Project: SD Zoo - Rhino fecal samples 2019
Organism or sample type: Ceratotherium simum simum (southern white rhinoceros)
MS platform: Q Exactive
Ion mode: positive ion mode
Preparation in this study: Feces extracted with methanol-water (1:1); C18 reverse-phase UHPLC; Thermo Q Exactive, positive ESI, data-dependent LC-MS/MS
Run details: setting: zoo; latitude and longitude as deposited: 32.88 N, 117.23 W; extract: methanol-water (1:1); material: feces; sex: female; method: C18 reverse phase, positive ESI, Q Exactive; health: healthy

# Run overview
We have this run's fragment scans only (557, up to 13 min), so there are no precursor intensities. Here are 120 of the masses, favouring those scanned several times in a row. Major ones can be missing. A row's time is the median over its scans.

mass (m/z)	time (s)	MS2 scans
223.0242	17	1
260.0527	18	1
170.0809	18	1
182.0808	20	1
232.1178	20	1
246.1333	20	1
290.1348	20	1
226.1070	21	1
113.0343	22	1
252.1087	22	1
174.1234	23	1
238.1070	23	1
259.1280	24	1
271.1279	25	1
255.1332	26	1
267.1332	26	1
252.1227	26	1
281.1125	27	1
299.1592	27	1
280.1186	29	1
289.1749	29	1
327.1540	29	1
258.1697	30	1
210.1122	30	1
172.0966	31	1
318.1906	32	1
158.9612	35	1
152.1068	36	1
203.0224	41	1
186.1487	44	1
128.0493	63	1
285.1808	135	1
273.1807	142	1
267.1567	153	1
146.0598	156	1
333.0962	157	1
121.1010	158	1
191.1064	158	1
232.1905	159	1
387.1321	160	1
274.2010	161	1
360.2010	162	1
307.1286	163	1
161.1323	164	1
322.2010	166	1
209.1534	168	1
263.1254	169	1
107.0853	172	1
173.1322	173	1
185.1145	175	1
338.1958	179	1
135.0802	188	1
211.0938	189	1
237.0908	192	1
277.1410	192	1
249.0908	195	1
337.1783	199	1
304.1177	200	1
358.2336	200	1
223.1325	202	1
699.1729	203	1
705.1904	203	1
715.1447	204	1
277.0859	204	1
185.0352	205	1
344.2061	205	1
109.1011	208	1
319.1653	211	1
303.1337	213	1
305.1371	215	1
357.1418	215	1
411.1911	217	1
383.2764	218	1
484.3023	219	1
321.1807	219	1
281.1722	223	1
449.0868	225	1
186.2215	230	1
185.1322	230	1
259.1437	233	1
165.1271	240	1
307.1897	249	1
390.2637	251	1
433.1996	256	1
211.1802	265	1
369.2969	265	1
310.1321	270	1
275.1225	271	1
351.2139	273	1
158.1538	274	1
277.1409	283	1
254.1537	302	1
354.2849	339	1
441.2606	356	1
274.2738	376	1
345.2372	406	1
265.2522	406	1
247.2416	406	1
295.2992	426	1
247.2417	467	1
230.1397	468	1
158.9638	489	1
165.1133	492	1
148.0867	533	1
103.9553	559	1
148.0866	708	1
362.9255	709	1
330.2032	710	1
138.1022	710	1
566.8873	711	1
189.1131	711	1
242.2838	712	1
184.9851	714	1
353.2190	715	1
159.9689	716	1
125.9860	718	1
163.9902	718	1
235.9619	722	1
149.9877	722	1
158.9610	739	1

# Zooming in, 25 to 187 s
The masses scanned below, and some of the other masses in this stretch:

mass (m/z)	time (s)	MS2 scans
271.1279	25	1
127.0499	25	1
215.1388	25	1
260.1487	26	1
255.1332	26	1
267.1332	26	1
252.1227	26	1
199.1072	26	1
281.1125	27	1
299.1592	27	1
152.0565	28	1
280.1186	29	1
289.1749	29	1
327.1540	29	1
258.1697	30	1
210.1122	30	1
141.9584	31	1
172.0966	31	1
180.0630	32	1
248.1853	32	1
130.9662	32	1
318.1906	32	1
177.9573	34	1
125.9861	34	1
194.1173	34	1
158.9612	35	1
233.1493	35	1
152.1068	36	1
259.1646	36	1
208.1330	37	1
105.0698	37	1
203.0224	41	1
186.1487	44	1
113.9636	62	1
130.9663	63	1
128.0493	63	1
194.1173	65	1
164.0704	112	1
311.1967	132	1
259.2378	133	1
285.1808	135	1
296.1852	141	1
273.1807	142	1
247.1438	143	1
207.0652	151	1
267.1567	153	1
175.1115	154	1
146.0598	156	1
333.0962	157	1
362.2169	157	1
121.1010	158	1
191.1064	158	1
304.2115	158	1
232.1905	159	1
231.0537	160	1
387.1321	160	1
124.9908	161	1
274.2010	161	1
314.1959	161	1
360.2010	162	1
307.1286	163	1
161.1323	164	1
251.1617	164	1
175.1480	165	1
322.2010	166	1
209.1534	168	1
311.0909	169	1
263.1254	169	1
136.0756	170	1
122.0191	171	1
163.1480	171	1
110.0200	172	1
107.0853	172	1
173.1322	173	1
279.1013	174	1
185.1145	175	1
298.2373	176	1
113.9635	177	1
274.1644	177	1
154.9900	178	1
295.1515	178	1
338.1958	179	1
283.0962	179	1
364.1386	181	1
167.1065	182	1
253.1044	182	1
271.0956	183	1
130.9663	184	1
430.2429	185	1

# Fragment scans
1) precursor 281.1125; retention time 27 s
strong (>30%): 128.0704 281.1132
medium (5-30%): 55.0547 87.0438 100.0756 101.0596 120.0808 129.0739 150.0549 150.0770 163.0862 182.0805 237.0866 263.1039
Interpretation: Ion formula probably C13H17N2O5+. Confidence 0.59.
Fragment ions: 281.1132: precursor | 237.0866: C11H13N2O4+ loss of C2H4O | 182.0805: C9H12NO3+ loss of C4H5NO2 | 163.0862: C9H11N2O+ | 150.0549: C8H8NO2+ | 128.0704: C6H10NO2+ | 120.0808: C8H10N+ | 101.0596: C5H9O2+ | 100.0756: C5H10NO+ | 87.0438: C4H7O2+ | 55.0547: C4H7+

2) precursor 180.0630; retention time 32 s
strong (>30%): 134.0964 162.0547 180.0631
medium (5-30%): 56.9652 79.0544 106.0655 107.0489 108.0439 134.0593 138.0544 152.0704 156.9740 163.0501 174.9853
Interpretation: Ion formula C7H11NNaO3+; adduct and structure open. This ion alone may not settle the call.

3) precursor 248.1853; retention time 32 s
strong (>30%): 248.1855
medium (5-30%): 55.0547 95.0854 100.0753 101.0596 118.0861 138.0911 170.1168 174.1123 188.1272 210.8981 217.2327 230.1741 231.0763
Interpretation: Ion formula C12H26NO4+; adduct and structure open. Confidence 0.95.
Fragment ions: 248.1855: precursor | 230.1741: C12H24NO3+ loss of H2O | 188.1272: C9H18NO3+ loss of C3H8O | 174.1123: C8H16NO3+ loss of C4H10O | 170.1168: C9H16NO2+ | 118.0861: C5H12NO2+ | 101.0596: C5H9O2+ | 100.0753: C5H10NO+ | 95.0854: C7H11+ | 55.0547: C4H7+

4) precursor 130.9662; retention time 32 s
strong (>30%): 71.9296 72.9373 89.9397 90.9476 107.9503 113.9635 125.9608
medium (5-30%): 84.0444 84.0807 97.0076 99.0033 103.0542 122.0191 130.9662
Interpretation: Likely iron adduct ion: FeC2H5NO2+. Confidence 0.97.

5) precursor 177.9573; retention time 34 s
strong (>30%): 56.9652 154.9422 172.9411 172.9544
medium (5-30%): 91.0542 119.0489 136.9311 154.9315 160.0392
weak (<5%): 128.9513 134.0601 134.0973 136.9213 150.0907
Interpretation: Reads as inorganic or metal-containing ion. Confidence 0.80.

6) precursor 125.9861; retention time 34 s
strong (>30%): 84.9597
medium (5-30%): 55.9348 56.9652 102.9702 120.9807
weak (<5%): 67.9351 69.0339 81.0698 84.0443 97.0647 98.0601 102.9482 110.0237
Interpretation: Likely calcium adduct ion: CaC3H4NO2+. Confidence 0.65.

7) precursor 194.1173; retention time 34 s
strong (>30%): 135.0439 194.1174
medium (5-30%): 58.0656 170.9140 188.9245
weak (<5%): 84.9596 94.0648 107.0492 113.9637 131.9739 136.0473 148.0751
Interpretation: [M]+ of C11H16NO2; best candidate, uncertain: (4-carboxyphenyl)methyl-trimethylazanium, C[N+](C)(C)Cc1ccc(C(=O)O)cc1. Confidence 0.67.
Structure candidates for C11H16NO2 [M]+, most likely first: (4-carboxyphenyl)methyl-trimethylazanium, C[N+](C)(C)Cc1ccc(C(=O)O)cc1 67% | (3-carboxyphenyl)methyl-trimethylazanium, C[N+](C)(C)Cc1cccc(C(=O)O)c1 3% | not listed 30%
Fragment ions: 194.1174: precursor | 135.0439: C8H7O2+ loss of C3H9N | 107.0492: C7H7O+ loss of C4H9NO | 94.0648: C6H8N+ | 58.0656: C3H8N+

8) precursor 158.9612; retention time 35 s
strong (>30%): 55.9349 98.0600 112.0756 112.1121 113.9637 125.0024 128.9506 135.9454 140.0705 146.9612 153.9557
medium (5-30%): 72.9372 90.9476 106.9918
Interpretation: Likely iron adduct ion: FeC3H5NO3+. Confidence 0.97.

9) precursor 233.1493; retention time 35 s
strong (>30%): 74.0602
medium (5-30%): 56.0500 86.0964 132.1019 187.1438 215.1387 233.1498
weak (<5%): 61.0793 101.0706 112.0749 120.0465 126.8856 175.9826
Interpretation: Ion C10H21N2O4+, likely [M+H]+ of C10H20N2O4; structure open. Confidence 0.98.
Fragment ions: 233.1498: precursor | 215.1387: C10H19N2O3+ loss of H2O | 187.1438: C9H19N2O2+ loss of CH2O2 | 132.1019: C6H14NO2+ | 112.0749: C6H10NO+ | 101.0706: C4H9N2O+ | 86.0964: C5H12N+ | 74.0602: C3H8NO+ | 56.0500: C3H6N+

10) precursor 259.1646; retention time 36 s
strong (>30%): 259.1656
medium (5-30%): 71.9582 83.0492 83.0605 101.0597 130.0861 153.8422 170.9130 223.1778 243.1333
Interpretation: Ion C12H23N2O4+, likely [M+H]+ of C12H22N2O4; structure open. Confidence 0.87. Likely class: Carboxylic acids and derivatives.
Fragment ions: 259.1656: precursor | 243.1333: C11H19N2O4+ loss of CH4 | 130.0861: C6H12NO2+ | 101.0597: C5H9O2+ | 83.0605: C4H7N2+ | 83.0492: C5H7O+

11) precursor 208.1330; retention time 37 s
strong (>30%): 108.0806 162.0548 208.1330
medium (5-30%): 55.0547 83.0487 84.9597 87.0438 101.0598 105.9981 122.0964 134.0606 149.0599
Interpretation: Ion formula C12H18NO2+; adduct and structure open. Confidence 1.00.
Fragment ions: 208.1330: precursor | 149.0599: C9H9O2+ loss of C3H9N | 134.0606: C8H8NO+ loss of C4H10O | 122.0964: C8H12N+ loss of C4H6O2 | 108.0806: C7H10N+ | 101.0598: C5H9O2+ | 87.0438: C4H7O2+ | 83.0487: C5H7O+ | 55.0547: C4H7+

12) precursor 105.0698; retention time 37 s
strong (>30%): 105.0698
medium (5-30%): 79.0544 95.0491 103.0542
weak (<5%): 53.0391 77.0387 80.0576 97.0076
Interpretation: Ion formula C8H9+; adduct and structure open.

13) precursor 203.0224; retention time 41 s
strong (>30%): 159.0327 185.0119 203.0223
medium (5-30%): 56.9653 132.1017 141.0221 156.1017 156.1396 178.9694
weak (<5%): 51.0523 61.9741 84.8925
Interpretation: Likely calcium adduct ion: CaC6H11O5+. Confidence 0.80.

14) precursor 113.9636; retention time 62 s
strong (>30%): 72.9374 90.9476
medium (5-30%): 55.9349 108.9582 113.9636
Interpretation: Reads as inorganic or metal-containing ion. Confidence 0.80.

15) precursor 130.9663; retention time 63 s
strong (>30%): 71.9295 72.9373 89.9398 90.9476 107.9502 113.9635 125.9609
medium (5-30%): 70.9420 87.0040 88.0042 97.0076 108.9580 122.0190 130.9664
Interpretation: Reads as inorganic or metal-containing ion. Confidence 0.80.

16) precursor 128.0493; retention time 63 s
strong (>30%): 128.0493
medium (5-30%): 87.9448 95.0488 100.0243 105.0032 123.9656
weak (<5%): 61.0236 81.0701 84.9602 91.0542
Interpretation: Ion formula probably C9H6N+. This ion alone may not settle the call.

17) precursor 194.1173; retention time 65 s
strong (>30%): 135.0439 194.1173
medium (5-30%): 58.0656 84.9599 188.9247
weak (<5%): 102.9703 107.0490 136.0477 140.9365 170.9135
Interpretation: [M]+ of C11H16NO2; best candidate, uncertain: (4-carboxyphenyl)methyl-trimethylazanium, C[N+](C)(C)Cc1ccc(C(=O)O)cc1. Confidence 0.56.
Structure candidates for C11H16NO2 [M]+, most likely first: (4-carboxyphenyl)methyl-trimethylazanium, C[N+](C)(C)Cc1ccc(C(=O)O)cc1 56% | (3-carboxyphenyl)methyl-trimethylazanium, C[N+](C)(C)Cc1cccc(C(=O)O)c1 6% | not listed 38%
Fragment ions: 194.1173: precursor | 135.0439: C8H7O2+ loss of C3H9N | 107.0490: C7H7O+ loss of C4H9NO | 58.0656: C3H8N+

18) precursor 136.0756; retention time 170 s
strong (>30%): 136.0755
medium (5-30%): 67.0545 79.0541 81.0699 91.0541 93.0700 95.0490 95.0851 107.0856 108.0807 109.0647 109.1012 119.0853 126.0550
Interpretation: Ion formula C8H10NO+; adduct and structure open. Confidence 1.00.
Fragment ions: 136.0755: precursor | 109.0647: C7H9O+ loss of HCN | 108.0807: C7H10N+ loss of CO | 95.0490: C6H7O+ loss of C2H3N | 93.0700: C7H9+ loss of HNCO | 91.0541: C7H7+ loss of CH3NO | 81.0699: C6H9+ loss of C2HNO | 79.0541: C6H7+ loss of C2H3NO | 67.0545: C5H7+ loss of C3H3NO

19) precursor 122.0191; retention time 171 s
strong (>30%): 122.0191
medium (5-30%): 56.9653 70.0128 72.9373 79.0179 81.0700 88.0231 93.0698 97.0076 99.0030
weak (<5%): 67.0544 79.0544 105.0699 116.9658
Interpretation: No confident formula. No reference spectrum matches.

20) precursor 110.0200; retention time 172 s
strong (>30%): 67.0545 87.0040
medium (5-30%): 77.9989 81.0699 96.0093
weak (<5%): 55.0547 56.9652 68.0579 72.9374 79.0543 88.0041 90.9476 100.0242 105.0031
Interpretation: Reads as inorganic or metal-containing ion. A better scan would help confirm this. Confidence 0.90.

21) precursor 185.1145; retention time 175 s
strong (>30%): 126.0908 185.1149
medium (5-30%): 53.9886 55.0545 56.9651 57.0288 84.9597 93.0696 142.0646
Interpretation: Ion formula probably C8H18NaO3+. This ion alone may not settle the call.

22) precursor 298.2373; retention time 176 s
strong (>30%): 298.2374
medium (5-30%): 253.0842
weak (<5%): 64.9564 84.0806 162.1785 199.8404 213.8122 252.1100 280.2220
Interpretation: Ion C17H32NO3+, likely [M+H]+ of C17H31NO3; structure open.

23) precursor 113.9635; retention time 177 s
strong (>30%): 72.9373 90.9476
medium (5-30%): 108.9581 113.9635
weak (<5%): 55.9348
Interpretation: Likely iron adduct ion: FeC2H4NO+. Confidence 0.97.

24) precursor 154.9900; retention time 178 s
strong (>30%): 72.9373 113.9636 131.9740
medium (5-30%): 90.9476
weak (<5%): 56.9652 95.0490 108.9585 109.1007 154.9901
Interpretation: Reads as inorganic or metal-containing ion. Confidence 0.80.

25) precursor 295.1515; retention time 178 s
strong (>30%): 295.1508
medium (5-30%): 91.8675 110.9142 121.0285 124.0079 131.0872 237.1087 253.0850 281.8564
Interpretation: Ion formula probably C14H24NaO5+. A better scan would help confirm this.

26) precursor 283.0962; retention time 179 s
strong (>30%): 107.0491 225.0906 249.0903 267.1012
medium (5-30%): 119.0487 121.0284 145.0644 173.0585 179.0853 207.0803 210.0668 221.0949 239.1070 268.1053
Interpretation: Ion formula C17H15O4+; adduct and structure open. Confidence 0.99.
Fragment ions: 239.1070: C16H15O2+ loss of CO2 | 225.0906: C15H13O2+ loss of C2H2O2 | 221.0949: C16H13O+ loss of CH2O3 | 207.0803: C15H11O+ loss of C2H4O3 | 179.0853: C14H11+ | 145.0644: C10H9O+ | 121.0284: C7H5O2+ | 119.0487: C8H7O+ | 107.0491: C7H7O+

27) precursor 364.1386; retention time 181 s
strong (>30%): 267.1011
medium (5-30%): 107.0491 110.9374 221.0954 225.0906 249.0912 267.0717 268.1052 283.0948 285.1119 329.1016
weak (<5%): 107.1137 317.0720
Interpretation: Ion C18H22NO7+, likely [M+NH4]+ of C18H18O7; structure open. A better scan would help confirm this. Confidence 0.88.
Structure candidates for C18H18O7 [M+NH4]+, most likely first: Inumakilactone B, C=CC1OC(=O)C=C2C3(C)C4OC4C(O)C4(C)C(=O)OC(C43)C3OC213 10% | Icacenone, O=C1CC2C(CC3OC(=O)C4C3C23COC4(O)C(O)C3)c2occc21 3% | O=C(O)CCCC1=C(CCCC(=O)O)C(=O)c2c(O)cccc2C1=O 3% | not listed 84%
Fragment ions: 329.1016: C18H17O6+ loss of H2O + NH3 | 285.1119: C17H17O4+ loss of CH5NO3 | 267.1011: C17H15O3+ | 249.0912: C17H13O2+ | 225.0906: C15H13O2+ | 221.0954: C16H13O+ | 107.0491: C7H7O+

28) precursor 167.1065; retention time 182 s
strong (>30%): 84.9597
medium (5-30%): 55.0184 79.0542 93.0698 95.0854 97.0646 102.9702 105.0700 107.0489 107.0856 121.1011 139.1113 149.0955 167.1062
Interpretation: Ion formula C10H15O2+; adduct and structure open. Confidence 0.97.
Structure candidates for C10H14O2 [M+H]+, most likely first: Camphorquinone, CC12CCC(C(=O)C1=O)C2(C)C 38% | not listed 62%
Fragment ions: 167.1062: precursor | 149.0955: C10H13O+ loss of H2O | 139.1113: C9H15O+ loss of CO | 121.1011: C9H13+ loss of CH2O2 | 107.0856: C8H11+ loss of C2H4O2 | 107.0489: C7H7O+ loss of C3H8O | 105.0700: C8H9+ loss of C2H6O2 | 97.0646: C6H9O+ loss of C4H6O | 95.0854: C7H11+ loss of C3H4O2 | 93.0698: C7H9+ loss of C3H6O2 | 79.0542: C6H7+ loss of C4H8O2 | 55.0184: C3H3O+

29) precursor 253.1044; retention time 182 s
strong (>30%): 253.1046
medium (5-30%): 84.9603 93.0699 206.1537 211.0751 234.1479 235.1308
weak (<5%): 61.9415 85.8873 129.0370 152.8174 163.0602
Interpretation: Low-mass fragments fit 163.0602 C6H11O5+, 93.0699 C7H9+. No confident formula. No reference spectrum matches.

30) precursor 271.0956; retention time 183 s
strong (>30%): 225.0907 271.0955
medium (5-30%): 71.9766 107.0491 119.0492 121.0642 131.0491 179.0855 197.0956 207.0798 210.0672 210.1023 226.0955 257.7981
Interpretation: Ion C16H15O4+, likely [M+H]+ of C16H14O4; structure open. Confidence 0.88.
Structure candidates for C16H14O4 [M+H]+, most likely first: 2-(6-hydroxy-9H-xanthen-3-yl)propanoic acid, CC(C(=O)O)c1ccc2c(c1)Oc1cc(O)ccc1C2 15% | O=C(O)Cc1cc(O)cc(C=Cc2ccc(O)cc2)c1 8% | 2-[3-(3-hydroxybenzoyl)phenyl]propanoic acid, CC(C(=O)O)c1cccc(C(=O)c2cccc(O)c2)c1 3% | not listed 74%
Fragment ions: 271.0955: precursor | 225.0907: C15H13O2+ loss of CH2O2 | 210.0672: C14H10O2+• | 207.0798: C15H11O+ loss of CH2O2 + H2O | 197.0956: C14H13O+ loss of C2H2O3 | 179.0855: C14H11+ loss of C2H4O4 | 131.0491: C9H7O+ | 121.0642: C8H9O+ | 119.0492: C8H7O+ | 107.0491: C7H7O+

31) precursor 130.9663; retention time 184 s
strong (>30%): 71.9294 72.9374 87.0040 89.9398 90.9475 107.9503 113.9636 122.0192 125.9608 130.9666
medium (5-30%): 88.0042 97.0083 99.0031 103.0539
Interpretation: Likely iron adduct ion: FeC2H5NO2+. Confidence 0.97.

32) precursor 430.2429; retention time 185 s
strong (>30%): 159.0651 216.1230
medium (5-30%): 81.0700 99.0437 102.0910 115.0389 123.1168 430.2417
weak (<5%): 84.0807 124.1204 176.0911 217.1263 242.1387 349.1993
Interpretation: Likely COC(=O)CCC(=O)OCCN1C(C)(C)CC(OC(=O)CCC(=O)OC)CC1(C)C (C21H35NO8, [M+H]+). Confidence 0.78. Likely class: Carboxylic acids and derivatives.
Structure candidates for C21H35NO8 [M+H]+, most likely first: COC(=O)CCC(=O)OCCN1C(C)(C)CC(OC(=O)CCC(=O)OC)CC1(C)C 78% | not listed 22%
Fragment ions: 430.2417: precursor | 216.1230: C10H18NO4+ | 176.0911: C7H14NO4+ | 159.0651: C7H11O4+ | 123.1168: C9H15+ | 115.0389: C5H7O3+ | 102.0910: C5H12NO+ | 99.0437: C5H7O2+ | 84.0807: C5H10N+ tetrahydropyridinium (piperidine type) | 81.0700: C6H9+

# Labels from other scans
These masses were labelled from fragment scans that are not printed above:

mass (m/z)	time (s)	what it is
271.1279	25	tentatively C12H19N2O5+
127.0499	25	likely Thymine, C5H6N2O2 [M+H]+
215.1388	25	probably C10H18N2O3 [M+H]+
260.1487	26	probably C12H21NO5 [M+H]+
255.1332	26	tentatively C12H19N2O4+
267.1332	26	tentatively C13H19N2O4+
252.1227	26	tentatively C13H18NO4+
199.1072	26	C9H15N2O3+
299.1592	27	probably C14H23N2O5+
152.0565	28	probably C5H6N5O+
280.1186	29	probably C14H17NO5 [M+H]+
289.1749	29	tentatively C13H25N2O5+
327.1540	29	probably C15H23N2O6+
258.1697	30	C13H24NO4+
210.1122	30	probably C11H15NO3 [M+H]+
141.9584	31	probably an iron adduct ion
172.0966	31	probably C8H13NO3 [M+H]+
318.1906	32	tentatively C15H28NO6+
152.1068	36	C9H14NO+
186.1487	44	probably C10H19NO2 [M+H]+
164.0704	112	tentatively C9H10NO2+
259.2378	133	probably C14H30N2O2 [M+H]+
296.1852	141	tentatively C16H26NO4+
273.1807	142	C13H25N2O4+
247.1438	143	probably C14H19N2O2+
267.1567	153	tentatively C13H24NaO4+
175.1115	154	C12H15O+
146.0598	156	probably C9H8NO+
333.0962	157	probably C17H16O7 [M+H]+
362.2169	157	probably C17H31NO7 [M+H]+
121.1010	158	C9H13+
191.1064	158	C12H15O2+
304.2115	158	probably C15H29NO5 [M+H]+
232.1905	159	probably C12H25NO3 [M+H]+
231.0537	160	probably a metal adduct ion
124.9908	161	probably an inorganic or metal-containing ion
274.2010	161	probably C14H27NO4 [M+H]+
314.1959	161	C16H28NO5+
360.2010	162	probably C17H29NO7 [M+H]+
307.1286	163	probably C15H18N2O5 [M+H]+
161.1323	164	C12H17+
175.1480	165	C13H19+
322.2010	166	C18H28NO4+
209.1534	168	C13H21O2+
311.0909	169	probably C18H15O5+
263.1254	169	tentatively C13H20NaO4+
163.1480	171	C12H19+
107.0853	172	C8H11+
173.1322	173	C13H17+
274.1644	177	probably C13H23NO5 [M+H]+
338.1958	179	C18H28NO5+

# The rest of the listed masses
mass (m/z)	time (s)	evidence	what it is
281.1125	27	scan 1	tentatively C13H17N2O5+
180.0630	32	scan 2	probably C7H11NNaO3+
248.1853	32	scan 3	C12H26NO4+
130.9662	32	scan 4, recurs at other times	probably an iron adduct ion (perhaps background, or a peak's tail)
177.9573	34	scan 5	probably an inorganic or metal-containing ion
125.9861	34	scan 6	probably a calcium adduct ion
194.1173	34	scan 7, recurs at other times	tentatively (4-carboxyphenyl)methyl-trimethylazanium, C11H16NO2 [M]+, usually a lab contaminant (perhaps background, or a peak's tail)
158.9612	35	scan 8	probably an iron adduct ion
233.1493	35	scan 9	probably C10H20N2O4 [M+H]+
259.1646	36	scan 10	probably C12H22N2O4 [M+H]+
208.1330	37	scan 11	C12H18NO2+
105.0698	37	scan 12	probably C8H9+
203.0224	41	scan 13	probably a calcium adduct ion
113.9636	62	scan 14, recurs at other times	probably an inorganic or metal-containing ion (perhaps background, or a peak's tail)
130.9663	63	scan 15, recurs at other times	probably an inorganic or metal-containing ion (perhaps background, or a peak's tail)
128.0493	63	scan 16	tentatively C9H6N+
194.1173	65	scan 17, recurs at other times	tentatively (4-carboxyphenyl)methyl-trimethylazanium, C11H16NO2 [M]+, usually a lab contaminant (perhaps background, or a peak's tail)
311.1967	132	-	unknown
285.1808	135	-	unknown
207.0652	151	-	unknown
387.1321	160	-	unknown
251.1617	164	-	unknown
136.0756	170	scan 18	C8H10NO+
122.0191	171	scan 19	unknown
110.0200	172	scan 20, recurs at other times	probably an inorganic or metal-containing ion (perhaps background, or a peak's tail)
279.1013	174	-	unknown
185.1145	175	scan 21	tentatively C8H18NaO3+
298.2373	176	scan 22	probably C17H31NO3 [M+H]+
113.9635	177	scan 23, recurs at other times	probably an iron adduct ion (perhaps background, or a peak's tail)
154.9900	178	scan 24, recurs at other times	probably an inorganic or metal-containing ion (perhaps background, or a peak's tail)
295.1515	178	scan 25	tentatively C14H24NaO5+
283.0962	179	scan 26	C17H15O4+
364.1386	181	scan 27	probably C18H18O7 [M+NH4]+
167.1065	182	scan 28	C10H15O2+
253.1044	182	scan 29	unknown
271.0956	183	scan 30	probably C16H14O4 [M+H]+
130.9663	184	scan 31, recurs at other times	probably an iron adduct ion (perhaps background, or a peak's tail)
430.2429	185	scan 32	likely COC(=O)CCC(=O)OCCN1C(C)(C)CC(OC(=O)CCC(=O)OC)CC1(C)C, C21H35NO8 [M+H]+, usually a lab contaminant